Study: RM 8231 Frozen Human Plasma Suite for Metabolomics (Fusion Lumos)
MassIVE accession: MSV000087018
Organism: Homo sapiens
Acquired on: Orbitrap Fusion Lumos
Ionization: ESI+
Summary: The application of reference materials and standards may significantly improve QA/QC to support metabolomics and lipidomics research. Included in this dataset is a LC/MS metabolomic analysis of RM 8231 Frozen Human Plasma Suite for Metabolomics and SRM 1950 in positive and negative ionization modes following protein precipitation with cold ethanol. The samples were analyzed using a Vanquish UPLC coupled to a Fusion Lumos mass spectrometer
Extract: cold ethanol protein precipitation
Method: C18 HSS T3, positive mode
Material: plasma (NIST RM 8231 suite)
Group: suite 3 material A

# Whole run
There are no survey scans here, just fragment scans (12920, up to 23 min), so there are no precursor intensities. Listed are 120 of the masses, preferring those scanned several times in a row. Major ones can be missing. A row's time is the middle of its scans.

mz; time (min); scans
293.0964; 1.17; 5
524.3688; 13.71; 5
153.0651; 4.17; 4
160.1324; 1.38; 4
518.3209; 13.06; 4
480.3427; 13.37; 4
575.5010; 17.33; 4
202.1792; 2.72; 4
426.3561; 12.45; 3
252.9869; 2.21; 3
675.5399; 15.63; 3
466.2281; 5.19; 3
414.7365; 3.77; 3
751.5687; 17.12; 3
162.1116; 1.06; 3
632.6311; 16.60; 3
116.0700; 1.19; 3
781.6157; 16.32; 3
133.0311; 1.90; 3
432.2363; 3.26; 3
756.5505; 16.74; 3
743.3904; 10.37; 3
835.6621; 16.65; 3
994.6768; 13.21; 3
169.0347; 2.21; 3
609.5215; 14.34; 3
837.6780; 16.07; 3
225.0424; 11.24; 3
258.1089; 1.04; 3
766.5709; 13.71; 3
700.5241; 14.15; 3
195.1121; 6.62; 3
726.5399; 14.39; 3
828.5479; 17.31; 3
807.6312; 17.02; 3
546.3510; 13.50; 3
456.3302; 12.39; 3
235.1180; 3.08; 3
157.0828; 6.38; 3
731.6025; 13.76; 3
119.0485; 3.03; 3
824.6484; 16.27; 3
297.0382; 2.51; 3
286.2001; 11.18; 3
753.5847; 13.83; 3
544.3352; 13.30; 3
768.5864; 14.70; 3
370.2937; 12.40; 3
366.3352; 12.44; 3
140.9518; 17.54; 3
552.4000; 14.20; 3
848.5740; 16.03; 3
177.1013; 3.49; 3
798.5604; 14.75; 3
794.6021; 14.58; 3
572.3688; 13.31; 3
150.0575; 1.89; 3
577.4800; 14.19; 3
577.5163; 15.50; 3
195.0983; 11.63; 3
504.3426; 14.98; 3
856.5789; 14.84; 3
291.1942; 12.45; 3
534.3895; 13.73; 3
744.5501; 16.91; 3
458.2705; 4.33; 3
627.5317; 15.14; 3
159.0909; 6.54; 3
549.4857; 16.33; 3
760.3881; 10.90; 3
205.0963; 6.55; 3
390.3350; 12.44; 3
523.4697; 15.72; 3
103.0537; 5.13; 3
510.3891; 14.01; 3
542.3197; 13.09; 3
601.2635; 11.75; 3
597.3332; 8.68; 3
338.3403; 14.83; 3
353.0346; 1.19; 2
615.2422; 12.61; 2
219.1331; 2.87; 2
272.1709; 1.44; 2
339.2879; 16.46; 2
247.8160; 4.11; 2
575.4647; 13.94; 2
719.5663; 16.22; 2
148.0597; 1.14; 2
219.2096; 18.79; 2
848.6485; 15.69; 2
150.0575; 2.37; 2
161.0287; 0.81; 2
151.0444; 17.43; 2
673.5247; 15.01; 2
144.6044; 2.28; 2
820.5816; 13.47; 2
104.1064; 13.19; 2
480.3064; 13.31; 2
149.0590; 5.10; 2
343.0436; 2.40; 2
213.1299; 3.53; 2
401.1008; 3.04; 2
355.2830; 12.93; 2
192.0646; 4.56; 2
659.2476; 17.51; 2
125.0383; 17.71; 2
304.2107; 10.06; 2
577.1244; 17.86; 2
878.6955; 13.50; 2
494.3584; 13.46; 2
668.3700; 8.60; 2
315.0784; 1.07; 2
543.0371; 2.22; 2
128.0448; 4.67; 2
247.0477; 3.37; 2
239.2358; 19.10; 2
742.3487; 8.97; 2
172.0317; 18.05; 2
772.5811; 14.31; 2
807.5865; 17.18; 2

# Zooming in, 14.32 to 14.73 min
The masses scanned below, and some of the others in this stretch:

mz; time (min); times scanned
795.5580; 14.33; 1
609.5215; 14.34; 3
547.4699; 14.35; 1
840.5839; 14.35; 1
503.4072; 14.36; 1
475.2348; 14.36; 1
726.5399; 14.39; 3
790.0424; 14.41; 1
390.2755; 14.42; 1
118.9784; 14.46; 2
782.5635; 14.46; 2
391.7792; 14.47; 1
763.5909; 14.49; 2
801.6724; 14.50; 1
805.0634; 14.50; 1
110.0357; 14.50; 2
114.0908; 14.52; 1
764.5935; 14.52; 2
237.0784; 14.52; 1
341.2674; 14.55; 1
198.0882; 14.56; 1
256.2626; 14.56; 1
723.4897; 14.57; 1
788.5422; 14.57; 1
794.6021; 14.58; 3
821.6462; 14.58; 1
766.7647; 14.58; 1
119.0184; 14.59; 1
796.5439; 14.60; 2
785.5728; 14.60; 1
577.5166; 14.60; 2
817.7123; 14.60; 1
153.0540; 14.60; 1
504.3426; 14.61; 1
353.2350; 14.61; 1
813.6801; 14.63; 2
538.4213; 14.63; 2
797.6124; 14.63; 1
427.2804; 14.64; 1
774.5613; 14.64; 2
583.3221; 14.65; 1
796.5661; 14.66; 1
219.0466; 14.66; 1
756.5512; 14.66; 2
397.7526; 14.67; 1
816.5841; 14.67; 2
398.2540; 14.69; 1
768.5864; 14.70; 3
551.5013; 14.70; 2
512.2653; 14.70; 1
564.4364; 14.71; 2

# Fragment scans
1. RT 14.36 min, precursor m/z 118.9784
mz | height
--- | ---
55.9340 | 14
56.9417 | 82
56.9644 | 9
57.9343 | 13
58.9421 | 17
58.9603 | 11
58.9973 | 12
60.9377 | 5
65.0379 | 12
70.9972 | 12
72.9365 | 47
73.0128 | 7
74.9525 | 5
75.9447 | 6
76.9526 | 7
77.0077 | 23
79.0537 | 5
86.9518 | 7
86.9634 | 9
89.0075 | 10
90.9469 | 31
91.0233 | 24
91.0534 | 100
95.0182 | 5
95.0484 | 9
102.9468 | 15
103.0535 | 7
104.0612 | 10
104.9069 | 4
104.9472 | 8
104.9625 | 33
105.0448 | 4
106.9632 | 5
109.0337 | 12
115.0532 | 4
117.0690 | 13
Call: Likely iron adduct ion: FeC2H7O2+.

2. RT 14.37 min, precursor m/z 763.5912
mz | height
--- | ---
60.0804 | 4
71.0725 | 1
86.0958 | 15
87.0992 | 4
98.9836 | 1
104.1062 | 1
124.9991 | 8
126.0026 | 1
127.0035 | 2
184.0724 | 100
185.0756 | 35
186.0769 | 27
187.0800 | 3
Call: Ion formula probably C41H84N2O8P+.
Peak formulas, by exact mass:
- 184.0724 C5H15NO4P+
- 124.9991 C2H6O4P+
- 86.0958 C5H12N+

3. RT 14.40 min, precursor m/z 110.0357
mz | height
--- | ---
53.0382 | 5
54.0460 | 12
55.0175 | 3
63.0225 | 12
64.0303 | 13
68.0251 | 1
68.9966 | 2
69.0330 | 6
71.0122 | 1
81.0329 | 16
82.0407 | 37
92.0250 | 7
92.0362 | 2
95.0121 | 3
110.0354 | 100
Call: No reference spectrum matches. No formula scored well. Neutral losses: H2O to 92.0250, CO to 82.0407, CH2O2 to 64.0303. Small ions: 95.0121 C5H3O2+, 81.0329 C5H5O+, 69.0330 C4H5O+, 63.0225 C5H3+, 55.0175 C3H3O+, 53.0382 C4H5+.

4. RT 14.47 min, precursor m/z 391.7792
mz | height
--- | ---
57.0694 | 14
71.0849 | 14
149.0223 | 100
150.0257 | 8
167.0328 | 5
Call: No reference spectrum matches. No formula scored well. Small ions: 71.0849 C5H11+, 57.0694 C4H9+.

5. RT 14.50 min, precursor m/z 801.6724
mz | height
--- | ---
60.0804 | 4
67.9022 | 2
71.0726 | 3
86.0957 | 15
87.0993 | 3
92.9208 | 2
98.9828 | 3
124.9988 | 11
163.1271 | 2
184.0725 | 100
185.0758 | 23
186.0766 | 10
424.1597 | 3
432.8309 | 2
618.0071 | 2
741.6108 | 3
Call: Likely the lipid SM 41:2;O2 (C46H91N2O6P, [M+H]+). The selected precursor is its M+2 isotope peak.

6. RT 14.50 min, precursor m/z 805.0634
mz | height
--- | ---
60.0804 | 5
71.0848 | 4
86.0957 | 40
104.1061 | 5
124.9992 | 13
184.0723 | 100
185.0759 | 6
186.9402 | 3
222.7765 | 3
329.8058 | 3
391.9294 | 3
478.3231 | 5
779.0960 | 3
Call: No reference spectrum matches. No formula scored well. Small ions: 86.0957 C5H12N+, 60.0804 C3H10N+.

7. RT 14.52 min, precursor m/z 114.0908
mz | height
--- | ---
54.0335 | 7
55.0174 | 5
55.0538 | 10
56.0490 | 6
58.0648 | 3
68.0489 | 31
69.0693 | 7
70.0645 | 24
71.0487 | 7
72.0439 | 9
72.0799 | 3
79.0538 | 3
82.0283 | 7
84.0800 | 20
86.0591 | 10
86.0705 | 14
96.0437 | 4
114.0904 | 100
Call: C6H12NO+; most likely C6H11NO as [M+H]+. No structure assigned.
Structure candidates for C6H11NO [M+H]+, most likely first:
- Caprolactam, OC1=NCCCCC1 33%
- 2-imino-4-methylpentanal, CC(C)CC(=N)C=O 5%
- 2-iminohexanal, CCCCC(=N)C=O 5%
- other 57%
Peak formulas, by exact mass:
- 114.0904 C6H12NO+ precursor
- 86.0591 C4H8NO+ loss of C2H4
- 84.0800 C5H10N+ loss of CH2O
- 79.0538 C6H7+ loss of H2O + NH3
- 72.0799 C4H10N+ loss of C2H2O
- 72.0439 C3H6NO+ loss of C3H6
- 71.0487 C4H7O+ loss of C2H5N
- 70.0645 C4H8N+ loss of C2H4O
- 69.0693 C5H9+ loss of CH3NO
- 68.0489 C4H6N+ loss of C2H6O
- 58.0648 C3H8N+ loss of C3H4O
- 56.0490 C3H6N+ loss of C3H6O
- 55.0538 C4H7+ loss of C2H5NO
- 55.0174 C3H3O+ loss of C3H9N
- 54.0335 C3H4N+ loss of C3H8O

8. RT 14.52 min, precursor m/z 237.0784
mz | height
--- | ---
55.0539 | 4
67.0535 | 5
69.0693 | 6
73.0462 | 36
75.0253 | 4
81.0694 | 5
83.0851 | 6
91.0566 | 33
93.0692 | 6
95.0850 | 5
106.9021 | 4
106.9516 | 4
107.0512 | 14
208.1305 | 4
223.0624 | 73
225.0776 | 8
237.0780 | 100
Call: Reads as siloxane background ion.

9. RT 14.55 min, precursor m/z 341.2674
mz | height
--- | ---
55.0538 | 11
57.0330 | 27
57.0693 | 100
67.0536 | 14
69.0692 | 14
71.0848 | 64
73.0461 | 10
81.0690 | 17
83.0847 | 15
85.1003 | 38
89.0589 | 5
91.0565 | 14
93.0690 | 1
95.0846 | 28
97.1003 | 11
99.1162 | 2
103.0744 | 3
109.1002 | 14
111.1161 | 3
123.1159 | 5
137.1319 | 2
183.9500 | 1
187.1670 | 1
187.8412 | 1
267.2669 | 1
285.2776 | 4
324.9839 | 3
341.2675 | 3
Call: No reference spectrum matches. Candidate ion formulas, none certain: C20H37O4+ 0.89. Under C20H37O4+: assigned ions: 123.1159 C9H15+, 109.1002 C8H13+, 97.1003 C7H13+, 95.0846 C7H11+, 85.1003 C6H13+, 83.0847 C6H11+, 81.0690 C6H9+, 71.0848 C5H11+, 69.0692 C5H9+, 67.0536 C5H7+, 57.0693 C4H9+, 57.0330 C3H5O+, 55.0538 C4H7+.

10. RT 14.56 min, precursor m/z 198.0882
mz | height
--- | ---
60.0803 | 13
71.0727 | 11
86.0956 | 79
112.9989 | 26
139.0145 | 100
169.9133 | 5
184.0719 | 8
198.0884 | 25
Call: Composition C6H17NO4P+; not identified further.
Peak formulas, by exact mass:
- 198.0884 C6H17NO4P+ precursor
- 184.0719 C5H15NO4P+ loss of CH2
- 139.0145 C3H8O4P+ loss of C3H9N
- 112.9989 CH6O4P+ loss of C5H11N
- 86.0956 C5H12N+
- 60.0803 C3H10N+

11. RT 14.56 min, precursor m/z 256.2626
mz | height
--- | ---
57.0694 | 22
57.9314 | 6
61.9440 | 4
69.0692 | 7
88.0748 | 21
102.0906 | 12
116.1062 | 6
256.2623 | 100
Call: [M+H]+ of C16H33NO; probably Palmitamide, CCCCCCCCCCCCCCCC(N)=O or a near isomer. Class: Fatty Acyls.
Structure candidates for C16H33NO [M+H]+, most likely first:
- Palmitamide, CCCCCCCCCCCCCCCC(N)=O 44%
- other 56%
Peak formulas, by exact mass:
- 256.2623 C16H34NO+ precursor
- 116.1062 C6H14NO+
- 102.0906 C5H12NO+
- 88.0748 C4H10NO+
- 69.0692 C5H9+
- 57.0694 C4H9+

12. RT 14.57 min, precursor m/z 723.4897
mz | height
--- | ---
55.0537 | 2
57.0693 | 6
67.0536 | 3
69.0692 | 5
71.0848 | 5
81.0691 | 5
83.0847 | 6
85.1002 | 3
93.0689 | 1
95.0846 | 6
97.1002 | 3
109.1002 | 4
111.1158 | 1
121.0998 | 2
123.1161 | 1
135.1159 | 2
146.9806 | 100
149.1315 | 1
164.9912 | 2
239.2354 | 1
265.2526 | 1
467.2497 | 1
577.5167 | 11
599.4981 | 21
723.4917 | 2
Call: Ion formula probably C39H73NaO8P+. Another ion of the same compound would help confirm this.
Peak formulas, by exact mass:
- 723.4917 C39H73NaO8P+ precursor
- 599.4981 C37H68NaO4+
- 146.9806 C2H5NaO4P+
- 95.0846 C7H11+
- 83.0847 C6H11+
- 81.0691 C6H9+
- 71.0848 C5H11+
- 69.0692 C5H9+
- 57.0693 C4H9+

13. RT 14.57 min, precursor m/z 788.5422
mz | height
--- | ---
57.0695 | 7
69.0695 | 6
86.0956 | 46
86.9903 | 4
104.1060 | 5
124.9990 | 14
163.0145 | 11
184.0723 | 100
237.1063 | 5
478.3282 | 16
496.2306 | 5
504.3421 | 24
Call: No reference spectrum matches. No formula scored well. Small ions: 104.1060 C5H14NO+, 86.0956 C5H12N+, 69.0695 C5H9+, 57.0695 C4H9+.

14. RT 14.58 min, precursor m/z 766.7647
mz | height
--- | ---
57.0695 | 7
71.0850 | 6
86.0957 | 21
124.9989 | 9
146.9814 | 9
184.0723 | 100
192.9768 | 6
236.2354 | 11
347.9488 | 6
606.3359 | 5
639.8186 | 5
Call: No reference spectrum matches. No formula scored well. Small ions: 86.0957 C5H12N+, 71.0850 C5H11+, 57.0695 C4H9+.

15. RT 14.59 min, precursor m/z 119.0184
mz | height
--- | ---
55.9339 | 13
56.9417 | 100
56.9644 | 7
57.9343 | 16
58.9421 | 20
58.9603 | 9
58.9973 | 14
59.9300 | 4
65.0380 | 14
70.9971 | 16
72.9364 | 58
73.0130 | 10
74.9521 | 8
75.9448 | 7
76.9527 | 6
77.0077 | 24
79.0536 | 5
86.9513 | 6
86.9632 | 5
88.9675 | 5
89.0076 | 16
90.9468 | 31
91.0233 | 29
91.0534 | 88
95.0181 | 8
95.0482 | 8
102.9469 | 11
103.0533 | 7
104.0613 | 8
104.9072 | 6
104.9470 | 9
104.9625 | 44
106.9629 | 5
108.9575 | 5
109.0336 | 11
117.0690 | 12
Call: Reads as inorganic or metal-containing ion. A better scan would help confirm this.

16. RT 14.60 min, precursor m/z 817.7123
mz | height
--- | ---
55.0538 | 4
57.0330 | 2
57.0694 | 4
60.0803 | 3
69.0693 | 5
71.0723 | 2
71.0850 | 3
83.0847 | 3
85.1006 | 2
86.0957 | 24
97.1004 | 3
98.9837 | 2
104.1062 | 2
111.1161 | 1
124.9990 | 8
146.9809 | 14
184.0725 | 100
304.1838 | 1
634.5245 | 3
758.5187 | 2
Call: C47H98N2O6P+; most likely C47H97N2O6P as [M+H]+. No structure assigned. Class: Sphingolipids. A better scan would help confirm this.
Peak formulas, by exact mass:
- 184.0725 C5H15NO4P+
- 124.9990 C2H6O4P+
- 86.0957 C5H12N+
- 69.0693 C5H9+
- 57.0694 C4H9+
- 55.0538 C4H7+

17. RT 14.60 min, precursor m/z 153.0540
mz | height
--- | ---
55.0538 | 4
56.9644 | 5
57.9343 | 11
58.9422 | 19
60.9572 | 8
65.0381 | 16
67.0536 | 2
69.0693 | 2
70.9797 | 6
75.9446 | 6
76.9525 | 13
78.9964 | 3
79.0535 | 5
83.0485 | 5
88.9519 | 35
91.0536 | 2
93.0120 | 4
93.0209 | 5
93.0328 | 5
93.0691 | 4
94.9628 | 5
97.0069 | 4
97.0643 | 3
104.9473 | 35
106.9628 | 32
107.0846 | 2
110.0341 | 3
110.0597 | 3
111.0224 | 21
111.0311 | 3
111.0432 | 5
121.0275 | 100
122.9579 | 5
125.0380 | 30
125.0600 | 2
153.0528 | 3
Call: C8H9O3+; most likely C8H8O3 as [M+H]+. No structure assigned. Some main peaks are unassigned, so the spectrum may be mixed.

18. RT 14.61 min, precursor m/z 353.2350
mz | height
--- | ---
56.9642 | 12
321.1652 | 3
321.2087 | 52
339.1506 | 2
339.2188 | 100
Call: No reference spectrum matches. Candidate ion formulas, none certain: C18H33N4OS+ 0.46. Neutral losses: CH4O to 321.2087.

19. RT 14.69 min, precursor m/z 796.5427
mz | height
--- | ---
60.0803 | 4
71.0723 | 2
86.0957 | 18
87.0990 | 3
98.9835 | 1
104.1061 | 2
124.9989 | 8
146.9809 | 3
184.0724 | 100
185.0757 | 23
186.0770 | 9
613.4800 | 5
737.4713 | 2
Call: Composition C42H80NNaO9P+; not identified further. Class: Glycerophospholipids. Another ion of the same compound would help confirm this.
Peak formulas, by exact mass:
- 613.4800 C39H65O5+
- 86.0957 C5H12N+

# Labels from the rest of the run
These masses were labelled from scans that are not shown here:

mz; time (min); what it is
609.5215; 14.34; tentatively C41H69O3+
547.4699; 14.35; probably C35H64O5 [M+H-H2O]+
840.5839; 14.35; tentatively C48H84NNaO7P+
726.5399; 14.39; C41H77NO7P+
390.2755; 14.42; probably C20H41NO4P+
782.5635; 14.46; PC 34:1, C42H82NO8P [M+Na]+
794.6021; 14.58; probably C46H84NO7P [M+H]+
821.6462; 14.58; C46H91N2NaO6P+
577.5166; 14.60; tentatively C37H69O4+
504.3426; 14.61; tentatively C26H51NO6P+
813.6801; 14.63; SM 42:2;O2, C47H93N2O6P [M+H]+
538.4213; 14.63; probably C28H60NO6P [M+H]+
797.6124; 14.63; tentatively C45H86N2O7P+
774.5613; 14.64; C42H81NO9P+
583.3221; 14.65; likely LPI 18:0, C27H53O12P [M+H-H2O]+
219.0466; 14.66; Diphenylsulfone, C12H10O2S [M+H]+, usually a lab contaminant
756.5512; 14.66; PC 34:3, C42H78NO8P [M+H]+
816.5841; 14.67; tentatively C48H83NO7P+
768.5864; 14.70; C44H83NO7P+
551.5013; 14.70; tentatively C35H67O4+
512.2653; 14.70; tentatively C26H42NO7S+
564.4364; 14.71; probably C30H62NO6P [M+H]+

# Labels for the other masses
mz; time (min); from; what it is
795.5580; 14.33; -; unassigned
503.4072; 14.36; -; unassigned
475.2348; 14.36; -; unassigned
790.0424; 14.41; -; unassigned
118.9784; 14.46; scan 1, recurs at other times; probably an iron adduct ion (perhaps background, or a peak's tail)
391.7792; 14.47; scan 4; unassigned
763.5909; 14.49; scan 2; tentatively C41H84N2O8P+
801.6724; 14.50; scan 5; perhaps an isotope peak of C46H92N2O6P+
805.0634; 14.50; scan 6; unassigned
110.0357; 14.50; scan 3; unassigned
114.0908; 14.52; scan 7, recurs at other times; probably C6H11NO [M+H]+ (perhaps background, or a peak's tail)
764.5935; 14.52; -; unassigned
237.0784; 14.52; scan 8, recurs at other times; probably a siloxane background ion (perhaps background, or a peak's tail)
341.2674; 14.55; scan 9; unassigned
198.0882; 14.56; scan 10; C6H17NO4P+
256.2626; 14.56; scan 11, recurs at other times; likely Palmitamide or an isomer, C16H33NO [M+H]+, usually a lab contaminant (perhaps background, or a peak's tail)
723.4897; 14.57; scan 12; tentatively C39H73NaO8P+
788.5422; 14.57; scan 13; unassigned
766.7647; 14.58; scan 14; unassigned
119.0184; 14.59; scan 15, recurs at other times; probably an inorganic or metal-containing ion (perhaps background, or a peak's tail)
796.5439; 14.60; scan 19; probably C42H80NNaO9P+
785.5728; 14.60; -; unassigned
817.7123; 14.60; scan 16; probably C47H97N2O6P [M+H]+
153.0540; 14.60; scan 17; probably C8H8O3 [M+H]+ (the spectrum may be mixed)
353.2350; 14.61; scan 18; unassigned
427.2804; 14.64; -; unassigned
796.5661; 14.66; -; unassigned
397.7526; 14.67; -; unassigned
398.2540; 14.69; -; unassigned